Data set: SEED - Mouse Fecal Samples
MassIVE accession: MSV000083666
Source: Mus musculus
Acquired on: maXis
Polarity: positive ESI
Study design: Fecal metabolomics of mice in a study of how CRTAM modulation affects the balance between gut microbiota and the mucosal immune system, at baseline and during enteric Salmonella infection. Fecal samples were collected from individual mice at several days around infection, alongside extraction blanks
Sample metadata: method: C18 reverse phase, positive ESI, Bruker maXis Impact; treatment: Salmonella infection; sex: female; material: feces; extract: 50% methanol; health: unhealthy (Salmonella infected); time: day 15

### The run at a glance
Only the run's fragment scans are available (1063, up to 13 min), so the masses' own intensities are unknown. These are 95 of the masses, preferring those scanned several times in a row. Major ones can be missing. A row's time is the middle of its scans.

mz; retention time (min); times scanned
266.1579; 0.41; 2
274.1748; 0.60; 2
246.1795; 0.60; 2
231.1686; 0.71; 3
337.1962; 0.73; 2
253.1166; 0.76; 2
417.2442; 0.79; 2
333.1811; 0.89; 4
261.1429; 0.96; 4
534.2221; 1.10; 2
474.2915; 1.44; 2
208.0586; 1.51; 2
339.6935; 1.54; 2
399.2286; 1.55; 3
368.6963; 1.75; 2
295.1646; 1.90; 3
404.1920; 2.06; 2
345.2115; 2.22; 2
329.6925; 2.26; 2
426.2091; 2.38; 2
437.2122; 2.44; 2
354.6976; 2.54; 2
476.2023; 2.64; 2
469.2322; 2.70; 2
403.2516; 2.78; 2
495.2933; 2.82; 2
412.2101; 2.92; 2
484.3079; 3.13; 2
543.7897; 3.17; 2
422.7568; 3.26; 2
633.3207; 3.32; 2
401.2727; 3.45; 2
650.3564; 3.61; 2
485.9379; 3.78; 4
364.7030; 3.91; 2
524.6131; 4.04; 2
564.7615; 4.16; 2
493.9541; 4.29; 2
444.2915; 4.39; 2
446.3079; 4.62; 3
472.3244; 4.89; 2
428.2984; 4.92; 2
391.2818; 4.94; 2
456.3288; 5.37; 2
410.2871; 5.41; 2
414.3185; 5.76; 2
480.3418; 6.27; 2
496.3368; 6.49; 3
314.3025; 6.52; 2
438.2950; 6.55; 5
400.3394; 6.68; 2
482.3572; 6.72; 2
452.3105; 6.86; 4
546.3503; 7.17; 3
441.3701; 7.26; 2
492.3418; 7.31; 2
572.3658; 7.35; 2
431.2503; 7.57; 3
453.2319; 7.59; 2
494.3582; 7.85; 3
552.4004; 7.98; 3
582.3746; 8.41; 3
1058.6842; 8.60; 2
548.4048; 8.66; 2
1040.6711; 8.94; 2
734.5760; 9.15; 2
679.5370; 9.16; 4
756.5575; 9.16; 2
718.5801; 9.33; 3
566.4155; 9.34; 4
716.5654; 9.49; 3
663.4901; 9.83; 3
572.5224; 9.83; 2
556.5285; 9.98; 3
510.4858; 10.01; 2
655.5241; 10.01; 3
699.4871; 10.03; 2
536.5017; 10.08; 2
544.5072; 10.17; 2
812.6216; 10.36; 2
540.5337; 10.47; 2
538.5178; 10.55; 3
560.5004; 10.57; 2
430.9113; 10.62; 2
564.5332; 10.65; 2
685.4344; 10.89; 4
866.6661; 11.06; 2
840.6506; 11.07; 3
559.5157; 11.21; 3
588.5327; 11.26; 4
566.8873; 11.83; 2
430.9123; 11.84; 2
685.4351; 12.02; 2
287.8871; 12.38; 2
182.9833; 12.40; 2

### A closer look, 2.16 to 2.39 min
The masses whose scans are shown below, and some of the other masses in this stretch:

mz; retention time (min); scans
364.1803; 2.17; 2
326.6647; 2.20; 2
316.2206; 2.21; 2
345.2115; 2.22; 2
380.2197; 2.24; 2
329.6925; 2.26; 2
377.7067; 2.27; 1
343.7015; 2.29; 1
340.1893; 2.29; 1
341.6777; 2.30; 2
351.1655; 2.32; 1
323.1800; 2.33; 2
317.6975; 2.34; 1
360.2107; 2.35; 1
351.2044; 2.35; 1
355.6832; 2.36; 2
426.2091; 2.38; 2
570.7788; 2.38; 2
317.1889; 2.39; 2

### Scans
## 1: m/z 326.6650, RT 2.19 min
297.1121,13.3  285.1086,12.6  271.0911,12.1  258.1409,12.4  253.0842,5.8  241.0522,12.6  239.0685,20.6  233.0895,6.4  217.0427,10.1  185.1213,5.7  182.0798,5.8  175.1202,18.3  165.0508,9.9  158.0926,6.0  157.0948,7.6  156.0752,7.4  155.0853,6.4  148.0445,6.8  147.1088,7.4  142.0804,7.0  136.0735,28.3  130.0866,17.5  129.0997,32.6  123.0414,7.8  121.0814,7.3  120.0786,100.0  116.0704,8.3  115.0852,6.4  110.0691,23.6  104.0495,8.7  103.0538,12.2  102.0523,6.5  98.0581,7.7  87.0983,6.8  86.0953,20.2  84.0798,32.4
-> By mass alone: 116.0704 C5H10NO2+, 115.0852 C5H11N2O+, 103.0538 C8H7+, 86.0953 C5H12N+, 84.0798 C5H10N+. Commonly read as 86.0953 (leucine or isoleucine immonium), 84.0798 (lysine or pipecolate immonium), though other structures fit.

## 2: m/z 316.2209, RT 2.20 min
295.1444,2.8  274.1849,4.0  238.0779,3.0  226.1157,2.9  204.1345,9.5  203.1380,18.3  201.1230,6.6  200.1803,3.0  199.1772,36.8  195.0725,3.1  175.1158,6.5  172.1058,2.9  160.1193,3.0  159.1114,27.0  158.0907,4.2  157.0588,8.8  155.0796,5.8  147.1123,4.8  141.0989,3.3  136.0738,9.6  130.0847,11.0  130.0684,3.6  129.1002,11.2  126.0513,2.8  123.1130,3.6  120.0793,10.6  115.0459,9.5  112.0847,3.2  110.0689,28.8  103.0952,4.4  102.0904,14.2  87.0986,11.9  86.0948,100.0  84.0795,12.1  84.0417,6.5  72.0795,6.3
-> C15H30N3O4+; most likely C15H29N3O4 as [M+H]+. No structure assigned. (p = 0.93).
Structure candidates for C15H29N3O4 [M+H]+, most likely first: Leu-Leu-Ala, CC(C)CC(N)C(=O)NC(CC(C)C)C(=O)NC(C)C(=O)O 6% | Leu-Ala-Leu, CC(C)CC(N)C(=O)NC(C)C(=O)NC(CC(C)C)C(=O)O 5% | Leu-Ile-Ala, CCC(C)C(NC(=O)C(N)CC(C)C)C(=O)NC(C)C(=O)O 4% | other 85%
Annotated peaks: 72.0795: C4H10N+ | 84.0795: C5H10N+ | 86.0948: C5H12N+ | 102.0904: C5H12NO+ | 110.0689: C5H8N3+ | 130.0847: C6H12NO2+ | 147.1123: C6H15N2O2+ | 155.0796: C7H11N2O2+ | 157.0588: C6H9N2O3+ | 158.0907: C6H12N3O2+ | 159.1114: C7H15N2O2+ | 199.1772: C11H23N2O+ | 201.1230: C9H17N2O3+ | 203.1380: C9H19N2O3+

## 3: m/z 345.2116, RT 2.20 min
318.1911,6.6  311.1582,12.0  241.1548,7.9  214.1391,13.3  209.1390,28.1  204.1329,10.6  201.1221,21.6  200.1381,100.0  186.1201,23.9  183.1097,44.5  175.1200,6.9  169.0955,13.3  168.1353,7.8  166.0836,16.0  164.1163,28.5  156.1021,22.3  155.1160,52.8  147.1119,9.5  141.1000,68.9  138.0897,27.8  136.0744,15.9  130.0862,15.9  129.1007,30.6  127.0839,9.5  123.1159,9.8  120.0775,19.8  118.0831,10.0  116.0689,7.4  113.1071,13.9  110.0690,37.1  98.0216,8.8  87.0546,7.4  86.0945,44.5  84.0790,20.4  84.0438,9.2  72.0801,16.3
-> C15H29N4O5+; most likely C15H28N4O5 as [M+H]+. No structure assigned. (p = 0.95).
Structure candidates for C15H28N4O5 [M+H]+, most likely first: Asn-Leu-Val, CC(C)CC(NC(=O)C(N)CC(N)=O)C(=O)NC(C(=O)O)C(C)C 15% | Asn-Ile-Val, CCC(C)C(NC(=O)C(N)CC(N)=O)C(=O)NC(C(=O)O)C(C)C 11% | other 74%
Annotated peaks: 72.0801: C4H10N+ | 84.0438: C4H6NO+ | 84.0790: C5H10N+ | 86.0945: C5H12N+ | 87.0546: C3H7N2O+ | 110.0690: C5H8N3+ | 113.1071: C6H13N2+ | 116.0689: C5H10NO2+ | 123.1159: C9H15+ | 127.0839: C6H11N2O+ | 130.0862: C6H12NO2+ | 138.0897: C8H12NO+ | 141.1000: C7H13N2O+ | 147.1119: C6H15N2O2+ | 155.1160: C8H15N2O+ | 156.1021: C8H14NO2+ | 164.1163: C9H14N3+ | 169.0955: C8H13N2O2+ | 175.1200: C11H15N2+ | 183.1097: C9H15N2O2+ | 186.1201: C8H16N3O2+ | 200.1381: C9H18N3O2+ | 201.1221: C9H17N2O3+ | 204.1329: C8H18N3O3+ | 241.1548: C12H21N2O3+

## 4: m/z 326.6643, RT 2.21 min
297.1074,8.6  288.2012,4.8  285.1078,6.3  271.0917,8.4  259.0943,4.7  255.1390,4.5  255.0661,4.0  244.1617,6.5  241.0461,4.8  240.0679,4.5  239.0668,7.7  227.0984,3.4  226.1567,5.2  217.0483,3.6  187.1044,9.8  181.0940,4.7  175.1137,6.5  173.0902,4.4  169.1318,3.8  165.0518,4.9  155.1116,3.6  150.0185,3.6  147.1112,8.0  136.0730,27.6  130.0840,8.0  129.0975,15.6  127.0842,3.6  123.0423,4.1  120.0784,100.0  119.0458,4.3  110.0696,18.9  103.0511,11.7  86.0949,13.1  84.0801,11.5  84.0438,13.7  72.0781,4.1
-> By mass alone: 86.0949 C5H12N+, 84.0801 C5H10N+.

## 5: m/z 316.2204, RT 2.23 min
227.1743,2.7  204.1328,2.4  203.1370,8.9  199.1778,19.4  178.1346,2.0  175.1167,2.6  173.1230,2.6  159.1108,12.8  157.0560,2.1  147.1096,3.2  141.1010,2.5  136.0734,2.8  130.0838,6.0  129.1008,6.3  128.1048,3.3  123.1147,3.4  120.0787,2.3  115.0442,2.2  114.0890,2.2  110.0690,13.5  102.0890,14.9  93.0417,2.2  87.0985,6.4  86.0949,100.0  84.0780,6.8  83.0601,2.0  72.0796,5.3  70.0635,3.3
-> C15H30N3O4+; most likely C15H29N3O4 as [M+H]+. No structure assigned. A better scan would help confirm this. (p = 0.93).
Structure candidates for C15H29N3O4 [M+H]+, most likely first: Leu-Leu-Ala, CC(C)CC(N)C(=O)NC(CC(C)C)C(=O)NC(C)C(=O)O 5% | Leu-Ala-Leu, CC(C)CC(N)C(=O)NC(C)C(=O)NC(CC(C)C)C(=O)O 5% | Leu-Ile-Ala, CCC(C)C(NC(=O)C(N)CC(C)C)C(=O)NC(C)C(=O)O 3% | other 87%
Annotated peaks: 72.0796: C4H10N+ | 86.0949: C5H12N+ | 102.0890: C5H12NO+ | 110.0690: C5H8N3+ | 130.0838: C6H12NO2+ | 159.1108: C7H15N2O2+ | 199.1778: C11H23N2O+ | 203.1370: C9H19N2O3+

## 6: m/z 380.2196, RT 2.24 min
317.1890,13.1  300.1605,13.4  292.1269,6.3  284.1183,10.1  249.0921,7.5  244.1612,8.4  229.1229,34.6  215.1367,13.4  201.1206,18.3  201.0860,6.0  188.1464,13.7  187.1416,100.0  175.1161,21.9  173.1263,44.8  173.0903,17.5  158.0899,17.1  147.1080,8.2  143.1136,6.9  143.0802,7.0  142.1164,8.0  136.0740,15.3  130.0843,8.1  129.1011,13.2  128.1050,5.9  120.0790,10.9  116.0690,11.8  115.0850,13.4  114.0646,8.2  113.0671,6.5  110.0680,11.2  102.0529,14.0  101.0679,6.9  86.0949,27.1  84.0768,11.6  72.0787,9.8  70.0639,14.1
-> By mass alone: 116.0690 C5H10NO2+, 115.0850 C5H11N2O+, 102.0529 C4H8NO2+, 86.0949 C5H12N+, 72.0787 C4H10N+, 70.0639 C4H8N+. Commonly read as 86.0949 (leucine or isoleucine immonium), though other structures fit. Candidate ion formulas, none certain: C16H34N3O5S+, score 0.11.

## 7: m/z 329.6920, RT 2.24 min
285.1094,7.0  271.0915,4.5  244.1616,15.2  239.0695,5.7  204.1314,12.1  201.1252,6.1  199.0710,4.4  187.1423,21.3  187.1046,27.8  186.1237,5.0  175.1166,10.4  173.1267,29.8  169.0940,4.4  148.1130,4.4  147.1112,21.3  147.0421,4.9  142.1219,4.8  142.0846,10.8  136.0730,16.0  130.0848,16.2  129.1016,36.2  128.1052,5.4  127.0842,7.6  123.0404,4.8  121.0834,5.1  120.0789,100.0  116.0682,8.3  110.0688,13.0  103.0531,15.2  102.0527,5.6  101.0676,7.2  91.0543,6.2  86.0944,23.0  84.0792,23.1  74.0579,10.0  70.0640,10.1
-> By mass alone: 116.0682 C5H10NO2+, 102.0527 C4H8NO2+, 86.0944 C5H12N+, 84.0792 C5H10N+, 74.0579 C3H8NO+, 70.0640 C4H8N+. Commonly read as 86.0944 (leucine or isoleucine immonium), 84.0792 (lysine or pipecolate immonium), though other structures fit.

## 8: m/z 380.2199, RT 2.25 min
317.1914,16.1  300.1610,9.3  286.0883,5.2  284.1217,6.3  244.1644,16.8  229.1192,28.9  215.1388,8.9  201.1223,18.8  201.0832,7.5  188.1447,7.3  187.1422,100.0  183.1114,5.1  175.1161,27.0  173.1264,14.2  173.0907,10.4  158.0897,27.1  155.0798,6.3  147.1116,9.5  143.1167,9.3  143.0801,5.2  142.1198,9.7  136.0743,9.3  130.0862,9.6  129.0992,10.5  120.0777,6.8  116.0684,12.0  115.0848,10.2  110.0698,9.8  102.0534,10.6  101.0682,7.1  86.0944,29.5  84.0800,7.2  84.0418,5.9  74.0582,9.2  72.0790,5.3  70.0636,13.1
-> By mass alone: 116.0684 C5H10NO2+, 115.0848 C5H11N2O+, 102.0534 C4H8NO2+, 86.0944 C5H12N+, 84.0800 C5H10N+, 74.0582 C3H8NO+, 72.0790 C4H10N+, 70.0636 C4H8N+. Commonly read as 86.0944 (leucine or isoleucine immonium), though other structures fit.

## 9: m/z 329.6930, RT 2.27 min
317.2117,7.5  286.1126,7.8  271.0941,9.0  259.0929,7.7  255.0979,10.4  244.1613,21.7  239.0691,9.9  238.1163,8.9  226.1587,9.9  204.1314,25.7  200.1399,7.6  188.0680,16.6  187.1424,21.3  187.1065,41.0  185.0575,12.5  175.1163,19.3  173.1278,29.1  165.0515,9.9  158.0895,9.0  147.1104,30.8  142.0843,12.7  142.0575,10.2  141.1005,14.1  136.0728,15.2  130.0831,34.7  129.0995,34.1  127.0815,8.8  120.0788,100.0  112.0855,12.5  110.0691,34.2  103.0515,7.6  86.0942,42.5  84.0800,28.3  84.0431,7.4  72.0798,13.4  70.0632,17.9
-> By mass alone: 86.0942 C5H12N+, 84.0800 C5H10N+, 72.0798 C4H10N+, 70.0632 C4H8N+. Commonly read as 86.0942 (leucine or isoleucine immonium), 84.0800 (lysine or pipecolate immonium), 70.0632 (proline immonium), though other structures fit.

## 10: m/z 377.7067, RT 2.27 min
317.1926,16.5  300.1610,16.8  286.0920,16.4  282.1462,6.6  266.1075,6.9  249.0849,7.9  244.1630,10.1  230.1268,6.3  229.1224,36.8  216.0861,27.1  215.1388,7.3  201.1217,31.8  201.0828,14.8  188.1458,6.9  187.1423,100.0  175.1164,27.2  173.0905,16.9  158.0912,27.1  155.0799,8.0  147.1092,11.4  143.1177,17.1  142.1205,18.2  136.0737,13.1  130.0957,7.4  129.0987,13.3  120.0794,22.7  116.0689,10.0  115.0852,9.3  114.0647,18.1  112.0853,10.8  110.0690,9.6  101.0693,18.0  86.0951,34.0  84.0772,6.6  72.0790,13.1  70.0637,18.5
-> By mass alone: 116.0689 C5H10NO2+, 115.0852 C5H11N2O+, 101.0693 C4H9N2O+, 86.0951 C5H12N+, 72.0790 C4H10N+, 70.0637 C4H8N+. Commonly read as 86.0951 (leucine or isoleucine immonium), 70.0637 (proline immonium), though other structures fit.

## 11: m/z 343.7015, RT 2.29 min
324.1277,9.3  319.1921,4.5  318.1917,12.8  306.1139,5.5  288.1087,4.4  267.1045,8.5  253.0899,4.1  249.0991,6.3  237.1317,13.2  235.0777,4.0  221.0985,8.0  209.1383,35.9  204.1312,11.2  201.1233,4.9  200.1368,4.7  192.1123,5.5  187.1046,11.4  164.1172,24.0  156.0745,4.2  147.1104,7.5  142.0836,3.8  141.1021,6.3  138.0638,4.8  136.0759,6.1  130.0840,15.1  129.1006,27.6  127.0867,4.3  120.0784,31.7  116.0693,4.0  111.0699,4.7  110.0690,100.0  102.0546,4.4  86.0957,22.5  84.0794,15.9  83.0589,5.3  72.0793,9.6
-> By mass alone: 86.0957 C5H12N+, 84.0794 C5H10N+, 72.0793 C4H10N+. Commonly read as 86.0957 (leucine or isoleucine immonium), 84.0794 (lysine or pipecolate immonium), though other structures fit.

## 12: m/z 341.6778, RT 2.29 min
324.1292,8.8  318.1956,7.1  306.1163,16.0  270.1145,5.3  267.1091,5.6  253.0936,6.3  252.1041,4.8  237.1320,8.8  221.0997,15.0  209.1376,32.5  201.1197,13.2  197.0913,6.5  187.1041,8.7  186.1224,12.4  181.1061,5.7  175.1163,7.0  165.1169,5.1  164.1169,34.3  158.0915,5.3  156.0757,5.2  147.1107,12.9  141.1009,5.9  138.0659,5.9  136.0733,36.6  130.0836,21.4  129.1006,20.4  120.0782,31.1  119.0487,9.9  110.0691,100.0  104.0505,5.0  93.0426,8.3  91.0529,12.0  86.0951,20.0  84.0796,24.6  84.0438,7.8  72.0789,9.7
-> By mass alone: 86.0951 C5H12N+, 84.0796 C5H10N+, 72.0789 C4H10N+. Commonly read as 86.0951 (leucine or isoleucine immonium), 84.0796 (lysine or pipecolate immonium), though other structures fit.

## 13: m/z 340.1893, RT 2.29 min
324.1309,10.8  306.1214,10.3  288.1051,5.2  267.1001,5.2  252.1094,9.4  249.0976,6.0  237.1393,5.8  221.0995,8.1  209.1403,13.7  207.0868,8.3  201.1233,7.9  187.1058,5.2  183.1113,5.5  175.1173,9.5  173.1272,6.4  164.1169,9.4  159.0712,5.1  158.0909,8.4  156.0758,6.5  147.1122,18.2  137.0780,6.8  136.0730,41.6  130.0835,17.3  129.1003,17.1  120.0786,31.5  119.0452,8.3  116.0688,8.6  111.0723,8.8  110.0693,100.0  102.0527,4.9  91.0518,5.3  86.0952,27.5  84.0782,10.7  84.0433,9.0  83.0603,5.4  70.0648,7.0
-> By mass alone: 116.0688 C5H10NO2+, 86.0952 C5H12N+, 83.0603 C4H7N2+, 70.0648 C4H8N+. Commonly read as 86.0952 (leucine or isoleucine immonium), though other structures fit.

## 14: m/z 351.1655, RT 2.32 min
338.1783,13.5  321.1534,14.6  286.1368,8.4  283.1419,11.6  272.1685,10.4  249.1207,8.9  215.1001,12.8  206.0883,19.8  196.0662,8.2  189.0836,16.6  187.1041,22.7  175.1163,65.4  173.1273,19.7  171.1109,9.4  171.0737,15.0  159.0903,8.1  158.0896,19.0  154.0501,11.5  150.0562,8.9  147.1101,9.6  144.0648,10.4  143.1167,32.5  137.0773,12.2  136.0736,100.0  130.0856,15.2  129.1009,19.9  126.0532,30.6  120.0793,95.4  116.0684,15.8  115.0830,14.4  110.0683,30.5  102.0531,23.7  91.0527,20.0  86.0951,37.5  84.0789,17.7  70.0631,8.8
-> C16H23N4O5+; most likely C16H22N4O5 as [M+H]+. No structure assigned. A better scan would help confirm this. (p = 0.85).
Structure candidates for C16H22N4O5 [M+H]+, most likely first: COc1cc(C=CC(=O)NC(CCCNC(=N)N)C(=O)O)ccc1O (in silico) 16% | COc1ccc(C=CC(=O)NC(CCCN=C(N)N)C(=O)O)cc1O 4% | other 80%
Annotated peaks: 70.0631: C4H8N+ | 84.0789: C5H10N+ | 86.0951: C5H12N+ | 91.0527: C7H7+ | 102.0531: C4H8NO2+ | 126.0532: C6H8NO2+ | 130.0856: C6H12NO2+ | 143.1167: C7H15N2O+ | 144.0648: C6H10NO3+ | 147.1101: C6H15N2O2+ | 154.0501: C7H8NO3+ | 158.0896: C6H12N3O2+ | 171.0737: C7H11N2O3+ | 171.1109: C8H15N2O2+ | 173.1273: C8H17N2O2+ | 175.1163: C6H15N4O2+ | 187.1041: C8H15N2O3+ | 189.0836: C7H13N2O4+ | 215.1001: C9H15N2O4+ | 249.1207: C13H17N2O3+ | 286.1368: C12H20N3O5+ | 321.1534: C15H21N4O4+

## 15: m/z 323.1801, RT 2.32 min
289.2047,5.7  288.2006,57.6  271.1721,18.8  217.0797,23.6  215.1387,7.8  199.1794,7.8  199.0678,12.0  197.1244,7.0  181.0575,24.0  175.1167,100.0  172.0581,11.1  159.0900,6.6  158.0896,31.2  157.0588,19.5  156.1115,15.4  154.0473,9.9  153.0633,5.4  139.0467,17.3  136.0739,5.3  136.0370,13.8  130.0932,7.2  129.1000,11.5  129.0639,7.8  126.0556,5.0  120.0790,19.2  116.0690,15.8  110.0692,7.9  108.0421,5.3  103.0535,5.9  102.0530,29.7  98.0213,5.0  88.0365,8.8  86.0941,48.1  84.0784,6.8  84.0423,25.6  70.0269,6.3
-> By mass alone: 116.0690 C5H10NO2+, 102.0530 C4H8NO2+, 86.0941 C5H12N+, 84.0784 C5H10N+, 70.0269 C3H4NO+. Commonly read as 86.0941 (leucine or isoleucine immonium), though other structures fit.

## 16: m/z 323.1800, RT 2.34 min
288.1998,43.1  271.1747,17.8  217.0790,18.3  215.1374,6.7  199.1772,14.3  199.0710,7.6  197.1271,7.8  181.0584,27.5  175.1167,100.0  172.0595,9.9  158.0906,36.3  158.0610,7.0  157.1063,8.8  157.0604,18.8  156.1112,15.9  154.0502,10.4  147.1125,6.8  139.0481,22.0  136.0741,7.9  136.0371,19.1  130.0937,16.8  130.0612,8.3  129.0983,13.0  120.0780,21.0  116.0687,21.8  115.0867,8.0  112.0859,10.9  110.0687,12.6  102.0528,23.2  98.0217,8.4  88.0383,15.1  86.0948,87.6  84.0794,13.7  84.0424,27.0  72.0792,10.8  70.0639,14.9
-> By mass alone: 116.0687 C5H10NO2+, 115.0867 C5H11N2O+, 102.0528 C4H8NO2+, 88.0383 C3H6NO2+, 86.0948 C5H12N+, 84.0794 C5H10N+, 72.0792 C4H10N+, 70.0639 C4H8N+. Commonly read as 86.0948 (leucine or isoleucine immonium), though other structures fit.

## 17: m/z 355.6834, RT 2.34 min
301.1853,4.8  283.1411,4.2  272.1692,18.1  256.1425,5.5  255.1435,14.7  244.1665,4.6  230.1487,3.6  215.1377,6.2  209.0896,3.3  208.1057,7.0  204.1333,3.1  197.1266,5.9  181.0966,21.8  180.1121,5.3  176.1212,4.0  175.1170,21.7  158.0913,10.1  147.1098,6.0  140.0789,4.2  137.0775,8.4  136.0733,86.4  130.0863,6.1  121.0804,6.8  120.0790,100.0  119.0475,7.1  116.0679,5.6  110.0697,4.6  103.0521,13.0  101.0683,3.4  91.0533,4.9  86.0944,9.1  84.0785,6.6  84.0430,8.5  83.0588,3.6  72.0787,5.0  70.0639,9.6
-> By mass alone: 147.1098 C6H15N2O2+, 116.0679 C5H10NO2+, 86.0944 C5H12N+, 84.0785 C5H10N+, 72.0787 C4H10N+, 70.0639 C4H8N+.

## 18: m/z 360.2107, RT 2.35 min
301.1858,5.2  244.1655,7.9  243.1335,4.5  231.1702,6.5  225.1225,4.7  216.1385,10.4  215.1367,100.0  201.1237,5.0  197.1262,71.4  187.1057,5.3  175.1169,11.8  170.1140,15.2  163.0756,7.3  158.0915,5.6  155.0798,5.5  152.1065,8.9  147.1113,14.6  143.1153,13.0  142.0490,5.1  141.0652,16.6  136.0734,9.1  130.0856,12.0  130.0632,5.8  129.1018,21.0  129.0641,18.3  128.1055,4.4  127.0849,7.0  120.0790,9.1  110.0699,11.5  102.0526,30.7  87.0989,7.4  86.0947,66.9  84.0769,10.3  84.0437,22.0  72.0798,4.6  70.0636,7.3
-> C16H30N3O6+; most likely C16H29N3O6 as [M+H]+. No structure assigned. (p = 0.95).
Structure candidates for C16H29N3O6 [M+H]+, most likely first: Glu-Ile-Val, CCC(C)C(NC(=O)C(N)CCC(=O)O)C(=O)NC(C(=O)O)C(C)C 12% | Glu-Leu-Val, CC(C)CC(NC(=O)C(N)CCC(=O)O)C(=O)NC(C(=O)O)C(C)C 8% | other 80%
Annotated peaks: 70.0636: C4H8N+ | 72.0798: C4H10N+ | 84.0437: C4H6NO+ | 86.0947: C5H12N+ | 102.0526: C4H8NO2+ | 110.0699: C5H8N3+ | 127.0849: C6H11N2O+ | 128.1055: C7H14NO+ | 129.0641: C5H9N2O2+ | 130.0632: C9H8N+ | 130.0856: C6H12NO2+ | 141.0652: C6H9N2O2+ | 142.0490: C6H8NO3+ | 143.1153: C7H15N2O+ | 147.1113: C6H15N2O2+ | 152.1065: C9H14NO+ | 155.0798: C7H11N2O2+ | 158.0915: C6H12N3O2+ | 163.0756: C10H11O2+ | 187.1057: C8H15N2O3+ | 197.1262: C10H17N2O2+ | 215.1367: C10H19N2O3+ | 225.1225: C11H17N2O3+ | 231.1702: C11H23N2O3+ | 243.1335: C11H19N2O4+ | 244.1655: C11H22N3O3+

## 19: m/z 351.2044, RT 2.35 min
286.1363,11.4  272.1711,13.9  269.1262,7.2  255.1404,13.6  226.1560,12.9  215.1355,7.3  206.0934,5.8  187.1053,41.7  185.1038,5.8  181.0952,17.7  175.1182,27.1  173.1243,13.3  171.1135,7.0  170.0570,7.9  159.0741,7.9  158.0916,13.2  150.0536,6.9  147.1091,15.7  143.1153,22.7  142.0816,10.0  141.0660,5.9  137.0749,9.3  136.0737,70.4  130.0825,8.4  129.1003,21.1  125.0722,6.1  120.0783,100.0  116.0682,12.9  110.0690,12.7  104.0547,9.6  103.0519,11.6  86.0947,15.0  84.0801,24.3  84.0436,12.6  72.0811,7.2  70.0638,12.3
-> By mass alone: 116.0682 C5H10NO2+, 86.0947 C5H12N+, 84.0801 C5H10N+, 72.0811 C4H10N+, 70.0638 C4H8N+. Commonly read as 86.0947 (leucine or isoleucine immonium), 84.0801 (lysine or pipecolate immonium), though other structures fit.

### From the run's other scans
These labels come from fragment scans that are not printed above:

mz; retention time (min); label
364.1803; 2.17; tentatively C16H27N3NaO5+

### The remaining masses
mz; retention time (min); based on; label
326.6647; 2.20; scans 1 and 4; no label
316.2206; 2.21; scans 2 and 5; probably C15H29N3O4 [M+H]+
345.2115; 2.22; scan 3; probably C15H28N4O5 [M+H]+
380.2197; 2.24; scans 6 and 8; no label
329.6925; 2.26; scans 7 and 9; no label
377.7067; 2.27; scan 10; no label
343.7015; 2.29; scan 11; no label
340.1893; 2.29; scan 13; no label
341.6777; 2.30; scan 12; no label
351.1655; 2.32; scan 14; probably C16H22N4O5 [M+H]+
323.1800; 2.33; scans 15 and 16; no label
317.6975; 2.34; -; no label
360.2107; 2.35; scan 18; probably C16H29N3O6 [M+H]+
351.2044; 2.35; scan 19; no label
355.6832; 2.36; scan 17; no label
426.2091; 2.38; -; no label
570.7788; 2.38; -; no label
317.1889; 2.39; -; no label